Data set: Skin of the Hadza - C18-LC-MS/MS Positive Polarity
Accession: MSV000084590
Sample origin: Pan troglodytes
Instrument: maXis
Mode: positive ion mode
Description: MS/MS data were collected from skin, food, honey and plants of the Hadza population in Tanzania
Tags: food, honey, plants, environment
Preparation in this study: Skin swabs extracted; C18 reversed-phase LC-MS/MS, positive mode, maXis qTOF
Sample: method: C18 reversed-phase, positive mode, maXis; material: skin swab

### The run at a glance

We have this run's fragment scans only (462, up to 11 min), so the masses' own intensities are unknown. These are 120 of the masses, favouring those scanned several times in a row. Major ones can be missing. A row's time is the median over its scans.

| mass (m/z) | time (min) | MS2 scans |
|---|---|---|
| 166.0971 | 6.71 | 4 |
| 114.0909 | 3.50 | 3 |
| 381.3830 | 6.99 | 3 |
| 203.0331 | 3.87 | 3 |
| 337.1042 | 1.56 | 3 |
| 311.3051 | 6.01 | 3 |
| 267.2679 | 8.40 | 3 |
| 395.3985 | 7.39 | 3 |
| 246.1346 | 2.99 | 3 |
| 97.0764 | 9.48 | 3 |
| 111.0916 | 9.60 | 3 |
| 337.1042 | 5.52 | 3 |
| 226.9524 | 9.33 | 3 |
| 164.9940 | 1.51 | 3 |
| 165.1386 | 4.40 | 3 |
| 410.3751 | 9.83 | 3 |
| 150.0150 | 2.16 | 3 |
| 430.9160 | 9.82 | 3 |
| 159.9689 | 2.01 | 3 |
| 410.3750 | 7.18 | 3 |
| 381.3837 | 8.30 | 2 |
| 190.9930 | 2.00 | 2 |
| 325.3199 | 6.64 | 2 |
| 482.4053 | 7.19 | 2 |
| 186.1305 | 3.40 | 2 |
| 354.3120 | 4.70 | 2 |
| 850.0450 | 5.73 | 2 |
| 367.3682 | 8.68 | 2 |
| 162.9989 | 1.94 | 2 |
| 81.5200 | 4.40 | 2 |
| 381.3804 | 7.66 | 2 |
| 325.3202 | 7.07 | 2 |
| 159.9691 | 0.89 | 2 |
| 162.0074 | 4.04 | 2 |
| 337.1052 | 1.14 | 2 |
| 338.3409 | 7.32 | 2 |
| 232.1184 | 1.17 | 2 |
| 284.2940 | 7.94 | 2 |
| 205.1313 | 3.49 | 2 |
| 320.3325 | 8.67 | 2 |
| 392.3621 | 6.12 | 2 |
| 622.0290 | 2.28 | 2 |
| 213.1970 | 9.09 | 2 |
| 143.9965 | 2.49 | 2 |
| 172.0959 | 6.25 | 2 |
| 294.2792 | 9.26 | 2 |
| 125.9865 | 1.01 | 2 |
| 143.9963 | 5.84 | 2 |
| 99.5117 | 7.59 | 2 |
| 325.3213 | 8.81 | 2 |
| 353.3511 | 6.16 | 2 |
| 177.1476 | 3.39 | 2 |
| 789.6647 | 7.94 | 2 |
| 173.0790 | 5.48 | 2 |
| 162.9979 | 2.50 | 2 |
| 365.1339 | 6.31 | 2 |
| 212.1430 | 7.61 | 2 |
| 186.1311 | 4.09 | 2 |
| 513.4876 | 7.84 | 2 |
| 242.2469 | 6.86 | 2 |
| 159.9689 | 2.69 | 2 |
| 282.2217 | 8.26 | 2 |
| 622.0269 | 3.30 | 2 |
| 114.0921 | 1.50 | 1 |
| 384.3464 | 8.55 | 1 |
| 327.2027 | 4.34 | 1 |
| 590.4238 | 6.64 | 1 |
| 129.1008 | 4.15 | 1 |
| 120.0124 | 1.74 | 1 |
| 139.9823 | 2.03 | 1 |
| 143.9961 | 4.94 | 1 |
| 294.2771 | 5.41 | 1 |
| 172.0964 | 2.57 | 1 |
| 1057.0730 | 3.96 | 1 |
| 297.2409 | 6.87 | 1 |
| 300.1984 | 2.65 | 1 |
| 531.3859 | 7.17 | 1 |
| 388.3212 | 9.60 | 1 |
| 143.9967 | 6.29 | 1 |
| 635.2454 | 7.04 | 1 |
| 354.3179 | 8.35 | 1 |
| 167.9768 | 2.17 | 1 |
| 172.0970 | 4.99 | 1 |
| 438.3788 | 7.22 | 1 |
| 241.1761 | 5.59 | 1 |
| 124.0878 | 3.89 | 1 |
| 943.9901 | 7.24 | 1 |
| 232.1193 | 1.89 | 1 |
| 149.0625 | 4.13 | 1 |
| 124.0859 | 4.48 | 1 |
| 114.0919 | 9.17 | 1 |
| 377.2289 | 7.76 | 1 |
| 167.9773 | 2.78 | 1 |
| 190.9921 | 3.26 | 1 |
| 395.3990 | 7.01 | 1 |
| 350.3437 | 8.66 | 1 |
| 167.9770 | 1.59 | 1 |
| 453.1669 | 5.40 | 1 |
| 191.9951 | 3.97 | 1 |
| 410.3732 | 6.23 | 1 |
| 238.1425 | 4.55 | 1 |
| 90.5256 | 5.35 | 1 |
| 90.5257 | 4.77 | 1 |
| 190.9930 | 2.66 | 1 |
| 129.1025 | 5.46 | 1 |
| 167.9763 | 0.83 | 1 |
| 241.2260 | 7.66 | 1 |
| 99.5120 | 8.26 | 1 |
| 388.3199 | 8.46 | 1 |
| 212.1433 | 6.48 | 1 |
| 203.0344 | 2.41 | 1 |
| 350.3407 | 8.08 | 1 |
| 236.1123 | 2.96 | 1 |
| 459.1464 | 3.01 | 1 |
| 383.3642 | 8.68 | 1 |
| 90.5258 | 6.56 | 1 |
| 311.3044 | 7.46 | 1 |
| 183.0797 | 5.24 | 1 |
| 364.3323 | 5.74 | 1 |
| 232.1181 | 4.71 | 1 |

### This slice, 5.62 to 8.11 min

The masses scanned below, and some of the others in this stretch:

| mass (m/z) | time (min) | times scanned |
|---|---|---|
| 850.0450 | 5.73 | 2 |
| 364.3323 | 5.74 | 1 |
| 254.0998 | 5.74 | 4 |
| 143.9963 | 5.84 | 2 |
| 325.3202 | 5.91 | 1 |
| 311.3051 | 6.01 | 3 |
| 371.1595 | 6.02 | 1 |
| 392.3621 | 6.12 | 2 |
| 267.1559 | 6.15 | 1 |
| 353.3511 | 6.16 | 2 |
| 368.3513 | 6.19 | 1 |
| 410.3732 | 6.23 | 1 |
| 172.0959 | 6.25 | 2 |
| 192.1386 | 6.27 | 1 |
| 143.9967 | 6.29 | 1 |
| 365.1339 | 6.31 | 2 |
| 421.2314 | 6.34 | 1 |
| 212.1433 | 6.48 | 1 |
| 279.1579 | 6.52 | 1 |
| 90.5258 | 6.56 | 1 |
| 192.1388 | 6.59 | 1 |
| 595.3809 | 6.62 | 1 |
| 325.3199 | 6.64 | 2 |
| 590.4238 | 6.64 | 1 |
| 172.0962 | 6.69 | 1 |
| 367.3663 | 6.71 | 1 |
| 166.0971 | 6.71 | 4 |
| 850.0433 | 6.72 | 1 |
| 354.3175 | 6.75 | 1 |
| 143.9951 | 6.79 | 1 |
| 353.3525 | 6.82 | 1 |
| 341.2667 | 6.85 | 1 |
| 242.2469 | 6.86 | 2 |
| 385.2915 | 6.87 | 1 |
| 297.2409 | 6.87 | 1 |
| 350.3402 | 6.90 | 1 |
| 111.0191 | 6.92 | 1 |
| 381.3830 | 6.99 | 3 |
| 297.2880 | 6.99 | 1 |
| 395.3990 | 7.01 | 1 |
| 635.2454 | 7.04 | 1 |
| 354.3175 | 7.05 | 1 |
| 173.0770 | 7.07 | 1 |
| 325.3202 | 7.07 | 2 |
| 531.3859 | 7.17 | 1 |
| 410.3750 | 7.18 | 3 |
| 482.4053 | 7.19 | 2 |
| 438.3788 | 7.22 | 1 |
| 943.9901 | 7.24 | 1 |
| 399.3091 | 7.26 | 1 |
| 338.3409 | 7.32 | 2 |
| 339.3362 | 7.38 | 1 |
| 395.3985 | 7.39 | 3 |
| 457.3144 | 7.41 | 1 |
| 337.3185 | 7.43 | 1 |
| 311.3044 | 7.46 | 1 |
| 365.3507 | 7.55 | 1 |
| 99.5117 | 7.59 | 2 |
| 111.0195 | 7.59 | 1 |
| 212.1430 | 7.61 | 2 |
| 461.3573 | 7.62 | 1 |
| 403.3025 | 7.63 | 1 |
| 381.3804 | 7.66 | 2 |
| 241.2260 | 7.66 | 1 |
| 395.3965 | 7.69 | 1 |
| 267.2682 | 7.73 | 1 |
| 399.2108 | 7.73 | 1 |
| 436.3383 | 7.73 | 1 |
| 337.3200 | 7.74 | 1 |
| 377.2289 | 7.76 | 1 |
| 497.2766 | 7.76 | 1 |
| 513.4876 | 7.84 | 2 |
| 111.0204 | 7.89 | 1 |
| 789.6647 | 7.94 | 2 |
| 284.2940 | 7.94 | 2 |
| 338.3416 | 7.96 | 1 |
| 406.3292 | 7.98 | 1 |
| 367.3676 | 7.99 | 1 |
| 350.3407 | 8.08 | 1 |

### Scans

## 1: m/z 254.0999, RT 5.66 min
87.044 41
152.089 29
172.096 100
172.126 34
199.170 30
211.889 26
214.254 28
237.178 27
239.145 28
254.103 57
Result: Ion formula probably C10H17NNaO5+. Much of the strong signal is not assigned to this ion.

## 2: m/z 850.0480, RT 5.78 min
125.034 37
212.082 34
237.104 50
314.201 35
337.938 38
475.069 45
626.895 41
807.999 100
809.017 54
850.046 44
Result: Neutral losses: C3H6 to 807.999. No formula scored well. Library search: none.

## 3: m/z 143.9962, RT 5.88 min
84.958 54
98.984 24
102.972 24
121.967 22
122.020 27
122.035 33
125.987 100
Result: Reads as inorganic or metal-containing ion.

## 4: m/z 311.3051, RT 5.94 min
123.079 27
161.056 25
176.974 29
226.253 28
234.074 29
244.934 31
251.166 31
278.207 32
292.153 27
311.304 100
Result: Ion formula probably C19H39N2O+. This scan alone may not settle the call. Much of the strong signal is not assigned to this ion.

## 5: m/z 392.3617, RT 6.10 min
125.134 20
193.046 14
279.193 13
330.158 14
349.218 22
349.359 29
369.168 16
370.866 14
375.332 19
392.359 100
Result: Small ions: 125.134 C9H17+. No formula scored well. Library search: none.

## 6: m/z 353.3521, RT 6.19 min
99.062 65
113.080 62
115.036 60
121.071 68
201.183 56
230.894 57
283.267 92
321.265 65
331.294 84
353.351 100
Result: No formula scored well. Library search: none.

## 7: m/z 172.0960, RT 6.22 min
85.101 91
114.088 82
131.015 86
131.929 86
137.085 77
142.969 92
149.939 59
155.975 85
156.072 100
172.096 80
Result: Ion formula probably C8H14NO3+. This scan alone may not settle the call.

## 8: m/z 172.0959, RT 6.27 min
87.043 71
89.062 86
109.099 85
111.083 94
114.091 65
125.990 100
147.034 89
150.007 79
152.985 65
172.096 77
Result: Ion formula C8H14NO3+; adduct and structure open. This scan alone may not settle the call. Much of the strong signal is not assigned to this ion.

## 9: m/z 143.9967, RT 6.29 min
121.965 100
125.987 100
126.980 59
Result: Reads as inorganic or metal-containing ion. This scan alone may not settle the call.

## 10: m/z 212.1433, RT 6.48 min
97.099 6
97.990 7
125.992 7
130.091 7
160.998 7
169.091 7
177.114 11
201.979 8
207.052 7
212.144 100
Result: Ion formula probably C15H18N+. This scan alone may not settle the call.

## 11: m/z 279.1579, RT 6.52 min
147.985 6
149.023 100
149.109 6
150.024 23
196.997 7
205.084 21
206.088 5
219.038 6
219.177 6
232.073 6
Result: C16H23O4+; most likely C16H22O4 as [M+H]+. No structure assigned. Class: Benzene and substituted derivatives. This scan alone may not settle the call.
Fragment ions:
m/z 149.023 C8H5O3+

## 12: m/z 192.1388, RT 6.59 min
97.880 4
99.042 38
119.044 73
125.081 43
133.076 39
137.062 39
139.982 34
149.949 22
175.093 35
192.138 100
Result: Ion formula probably C12H18NO+. This scan alone may not settle the call. Much of the strong signal is not assigned to this ion.

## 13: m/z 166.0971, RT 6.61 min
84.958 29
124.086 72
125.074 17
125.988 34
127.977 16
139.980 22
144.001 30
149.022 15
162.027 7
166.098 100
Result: Ion formula probably C8H12N3O+. This scan alone may not settle the call.

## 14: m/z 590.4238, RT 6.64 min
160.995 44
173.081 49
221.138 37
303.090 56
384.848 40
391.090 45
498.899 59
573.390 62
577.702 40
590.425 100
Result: Ion formula probably C31H60NO9+. This scan alone may not settle the call. Much of the strong signal is not assigned to this ion.

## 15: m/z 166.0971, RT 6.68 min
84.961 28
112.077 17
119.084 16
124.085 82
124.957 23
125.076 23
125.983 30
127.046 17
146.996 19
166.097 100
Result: Ion formula probably C8H12N3O+. This scan alone may not settle the call. Much of the strong signal is not assigned to this ion.

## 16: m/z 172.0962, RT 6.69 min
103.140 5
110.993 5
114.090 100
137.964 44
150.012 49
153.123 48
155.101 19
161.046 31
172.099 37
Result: Ion formula probably C8H14NO3+. This scan alone may not settle the call.

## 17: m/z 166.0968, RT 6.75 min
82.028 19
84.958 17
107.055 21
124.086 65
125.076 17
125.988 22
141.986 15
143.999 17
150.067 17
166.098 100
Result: Ion formula probably C8H12N3O+. This scan alone may not settle the call.

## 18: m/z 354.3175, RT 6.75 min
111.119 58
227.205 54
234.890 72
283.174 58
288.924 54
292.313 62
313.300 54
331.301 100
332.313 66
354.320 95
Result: Small ions: 111.119 C8H15+. No formula scored well. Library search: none.

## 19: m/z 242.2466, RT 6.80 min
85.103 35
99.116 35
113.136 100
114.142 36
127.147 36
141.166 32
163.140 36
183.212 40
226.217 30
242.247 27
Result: Ion formula C15H32NO+; adduct and structure open. This scan alone may not settle the call. Much of the strong signal is not assigned to this ion.

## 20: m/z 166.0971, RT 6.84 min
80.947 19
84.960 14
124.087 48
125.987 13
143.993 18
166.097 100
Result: Ion formula probably C8H12N3O+. This scan alone may not settle the call.

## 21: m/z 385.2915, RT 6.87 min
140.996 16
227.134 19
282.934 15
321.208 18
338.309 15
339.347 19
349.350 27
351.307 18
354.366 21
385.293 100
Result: Ion formula probably C20H42NaO5+. This ion alone may not settle the call. Much of the strong signal is not assigned to this ion.

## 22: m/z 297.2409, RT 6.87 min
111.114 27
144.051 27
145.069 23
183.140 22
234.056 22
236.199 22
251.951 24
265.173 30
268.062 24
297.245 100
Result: Ion formula probably C18H33O3+. This scan alone may not settle the call. Much of the strong signal is not assigned to this ion.

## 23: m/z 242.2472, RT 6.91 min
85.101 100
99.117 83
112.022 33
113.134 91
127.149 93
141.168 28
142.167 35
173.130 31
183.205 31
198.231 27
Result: Ion formula probably C15H32NO+.
Fragment ions:
m/z 85.101 C6H13+
m/z 99.117 C7H15+
m/z 113.134 C8H17+
m/z 127.149 C9H19+

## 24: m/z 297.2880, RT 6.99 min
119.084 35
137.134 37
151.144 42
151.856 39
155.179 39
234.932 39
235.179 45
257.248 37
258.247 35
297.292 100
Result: Small ions: 155.179 C11H23+. No formula scored well. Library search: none.

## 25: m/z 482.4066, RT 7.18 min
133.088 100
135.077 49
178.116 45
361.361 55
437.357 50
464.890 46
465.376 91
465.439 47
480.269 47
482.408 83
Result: Ion formula C25H56NO7+; adduct and structure open. This scan alone may not settle the call. Much of the strong signal is not assigned to this ion.

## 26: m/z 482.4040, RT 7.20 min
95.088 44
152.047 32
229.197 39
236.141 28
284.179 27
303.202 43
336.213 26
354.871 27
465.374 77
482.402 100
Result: Ion formula probably C25H56NO7+. This scan alone may not settle the call. Much of the strong signal is not assigned to this ion.

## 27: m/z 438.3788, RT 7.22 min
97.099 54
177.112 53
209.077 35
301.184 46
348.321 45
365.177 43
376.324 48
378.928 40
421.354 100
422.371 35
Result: Ion formula C23H52NO6+; adduct and structure open. This scan alone may not settle the call. Much of the strong signal is not assigned to this ion.

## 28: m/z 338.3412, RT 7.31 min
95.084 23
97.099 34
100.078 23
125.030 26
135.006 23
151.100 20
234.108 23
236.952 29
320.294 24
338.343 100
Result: Ion formula probably C22H44NO+. This scan alone may not settle the call. Much of the strong signal is not assigned to this ion.

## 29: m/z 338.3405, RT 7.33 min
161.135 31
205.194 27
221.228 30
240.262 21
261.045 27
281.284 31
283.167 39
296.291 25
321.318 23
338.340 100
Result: Ion formula probably C22H44NO+. This scan alone may not settle the call.

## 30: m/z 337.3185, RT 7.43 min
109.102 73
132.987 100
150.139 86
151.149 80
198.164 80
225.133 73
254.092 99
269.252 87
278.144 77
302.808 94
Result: Small ions: 109.102 C8H13+. No formula scored well. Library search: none.

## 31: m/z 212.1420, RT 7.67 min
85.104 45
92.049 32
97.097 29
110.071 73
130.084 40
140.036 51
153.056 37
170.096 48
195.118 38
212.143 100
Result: Ion formula probably C15H18N+. This scan alone may not settle the call.

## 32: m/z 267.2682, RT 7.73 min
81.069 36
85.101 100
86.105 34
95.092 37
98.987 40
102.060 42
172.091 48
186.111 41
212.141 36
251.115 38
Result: Ion formula probably C18H35O+. Much of the strong signal is not assigned to this ion.

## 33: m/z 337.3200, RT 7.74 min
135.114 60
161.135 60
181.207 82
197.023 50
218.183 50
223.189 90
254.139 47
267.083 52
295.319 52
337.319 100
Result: Ion formula probably C21H41N2O+. This scan alone may not settle the call. Much of the strong signal is not assigned to this ion.

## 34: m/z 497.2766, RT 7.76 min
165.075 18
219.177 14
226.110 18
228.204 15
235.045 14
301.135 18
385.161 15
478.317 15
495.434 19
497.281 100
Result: Ion formula probably C28H43NaO4P+. This ion alone may not settle the call. Much of the strong signal is not assigned to this ion.

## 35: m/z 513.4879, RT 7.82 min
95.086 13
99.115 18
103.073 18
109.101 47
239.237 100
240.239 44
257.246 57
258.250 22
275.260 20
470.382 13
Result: Ion formula probably C32H65O4+.
Fragment ions:
m/z 95.086 C7H11+
m/z 109.101 C8H13+
m/z 239.237 C16H31O+
m/z 257.246 C16H33O2+
m/z 275.260 C16H35O3+

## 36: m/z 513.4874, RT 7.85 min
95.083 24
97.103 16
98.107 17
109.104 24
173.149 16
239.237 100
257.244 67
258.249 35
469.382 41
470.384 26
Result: Ion formula probably C32H65O4+. This scan alone may not settle the call. Much of the strong signal is not assigned to this ion.

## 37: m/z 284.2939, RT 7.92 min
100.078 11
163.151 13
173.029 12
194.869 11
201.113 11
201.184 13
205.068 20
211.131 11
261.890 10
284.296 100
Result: Ion formula probably C18H38NO+. This scan alone may not settle the call.

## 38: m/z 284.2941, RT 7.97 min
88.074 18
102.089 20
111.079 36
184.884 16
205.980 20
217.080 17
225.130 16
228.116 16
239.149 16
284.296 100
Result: Ion formula probably C18H38NO+. This scan alone may not settle the call.

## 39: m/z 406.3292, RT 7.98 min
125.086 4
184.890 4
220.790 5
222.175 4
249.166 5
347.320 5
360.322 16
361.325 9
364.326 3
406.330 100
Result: Ion formula C23H45NNaO3+; adduct and structure open. This ion alone may not settle the call.

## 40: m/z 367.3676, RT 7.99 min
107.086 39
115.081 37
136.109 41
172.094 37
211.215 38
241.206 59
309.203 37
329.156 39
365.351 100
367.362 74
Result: Small ions: 107.086 C8H11+. No formula scored well. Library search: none.

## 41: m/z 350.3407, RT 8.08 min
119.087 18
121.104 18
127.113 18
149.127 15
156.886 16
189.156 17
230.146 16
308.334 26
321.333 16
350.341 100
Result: Small ions: 127.113 C8H15O+, 119.087 C9H11+. Ranked ion formulas (unconfirmed): C23H44NO+, score 0.14. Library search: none.

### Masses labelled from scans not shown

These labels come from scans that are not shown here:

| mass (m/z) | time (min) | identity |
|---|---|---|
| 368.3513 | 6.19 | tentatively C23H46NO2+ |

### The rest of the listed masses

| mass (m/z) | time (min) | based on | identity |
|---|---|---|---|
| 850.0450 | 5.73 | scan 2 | unknown |
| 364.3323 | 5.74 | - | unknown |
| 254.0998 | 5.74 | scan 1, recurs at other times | tentatively C10H17NNaO5+ (the spectrum may be mixed) (perhaps background, or a peak's tail) |
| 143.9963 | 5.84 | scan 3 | probably an inorganic or metal-containing ion |
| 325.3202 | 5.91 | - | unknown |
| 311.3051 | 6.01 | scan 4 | tentatively C19H39N2O+ (the spectrum may be mixed) |
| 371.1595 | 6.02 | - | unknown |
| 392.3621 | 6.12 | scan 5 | unknown |
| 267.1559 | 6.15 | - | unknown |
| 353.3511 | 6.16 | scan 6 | unknown |
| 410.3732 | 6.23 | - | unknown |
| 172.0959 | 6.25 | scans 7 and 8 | tentatively C8H14NO3+ |
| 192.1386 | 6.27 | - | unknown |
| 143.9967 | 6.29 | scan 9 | probably an inorganic or metal-containing ion |
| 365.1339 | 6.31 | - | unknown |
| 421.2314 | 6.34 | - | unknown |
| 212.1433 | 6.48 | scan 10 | tentatively C15H18N+ |
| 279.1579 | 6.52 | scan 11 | probably C16H22O4 [M+H]+ |
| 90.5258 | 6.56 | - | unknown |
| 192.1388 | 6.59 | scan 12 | tentatively C12H18NO+ (the spectrum may be mixed) |
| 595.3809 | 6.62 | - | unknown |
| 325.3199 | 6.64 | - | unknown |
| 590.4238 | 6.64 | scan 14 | tentatively C31H60NO9+ (the spectrum may be mixed) |
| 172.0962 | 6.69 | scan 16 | tentatively C8H14NO3+ |
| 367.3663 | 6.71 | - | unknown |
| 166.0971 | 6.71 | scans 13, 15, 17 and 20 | tentatively C8H12N3O+ |
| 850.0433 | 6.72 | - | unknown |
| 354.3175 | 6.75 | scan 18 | unknown |
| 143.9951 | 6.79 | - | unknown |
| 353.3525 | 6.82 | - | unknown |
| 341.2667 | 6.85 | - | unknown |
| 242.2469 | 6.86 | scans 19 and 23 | probably C15H32NO+ (the spectrum may be mixed) |
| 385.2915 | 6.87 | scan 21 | tentatively C20H42NaO5+ (the spectrum may be mixed) |
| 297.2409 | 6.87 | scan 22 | tentatively C18H33O3+ (the spectrum may be mixed) |
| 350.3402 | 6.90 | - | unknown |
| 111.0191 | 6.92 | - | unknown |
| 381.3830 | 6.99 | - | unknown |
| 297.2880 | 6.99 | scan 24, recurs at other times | unknown (perhaps background, or a peak's tail) |
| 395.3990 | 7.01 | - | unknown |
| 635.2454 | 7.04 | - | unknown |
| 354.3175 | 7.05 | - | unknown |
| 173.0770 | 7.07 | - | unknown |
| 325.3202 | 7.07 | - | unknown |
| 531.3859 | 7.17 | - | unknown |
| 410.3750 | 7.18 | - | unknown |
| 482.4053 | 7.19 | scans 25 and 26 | probably C25H56NO7+ (the spectrum may be mixed) |
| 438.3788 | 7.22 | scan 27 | probably C23H52NO6+ (the spectrum may be mixed) |
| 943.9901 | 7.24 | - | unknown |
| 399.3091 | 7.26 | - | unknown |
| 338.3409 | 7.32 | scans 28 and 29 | tentatively C22H44NO+ (the spectrum may be mixed) |
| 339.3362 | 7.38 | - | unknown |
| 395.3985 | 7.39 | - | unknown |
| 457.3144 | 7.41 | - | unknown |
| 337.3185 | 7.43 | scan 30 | unknown |
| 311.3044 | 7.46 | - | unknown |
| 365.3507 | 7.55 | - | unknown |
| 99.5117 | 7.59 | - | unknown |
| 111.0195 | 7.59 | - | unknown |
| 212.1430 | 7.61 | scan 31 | tentatively C15H18N+ |
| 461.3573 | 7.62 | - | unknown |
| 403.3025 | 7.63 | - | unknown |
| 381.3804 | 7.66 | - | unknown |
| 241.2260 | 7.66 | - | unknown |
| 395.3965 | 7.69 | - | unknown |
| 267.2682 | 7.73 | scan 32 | tentatively C18H35O+ (the spectrum may be mixed) |
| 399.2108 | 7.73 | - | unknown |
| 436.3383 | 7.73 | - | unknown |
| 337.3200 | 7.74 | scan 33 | tentatively C21H41N2O+ (the spectrum may be mixed) |
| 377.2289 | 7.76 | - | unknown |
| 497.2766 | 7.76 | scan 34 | tentatively C28H43NaO4P+ (the spectrum may be mixed) |
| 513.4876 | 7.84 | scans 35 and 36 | tentatively C32H65O4+ |
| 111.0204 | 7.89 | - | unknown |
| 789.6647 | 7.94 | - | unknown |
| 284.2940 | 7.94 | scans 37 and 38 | tentatively C18H38NO+ |
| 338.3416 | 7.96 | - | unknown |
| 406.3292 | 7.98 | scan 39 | probably C23H45NNaO3+ |
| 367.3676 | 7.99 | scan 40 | unknown |
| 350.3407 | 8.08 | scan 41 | unknown |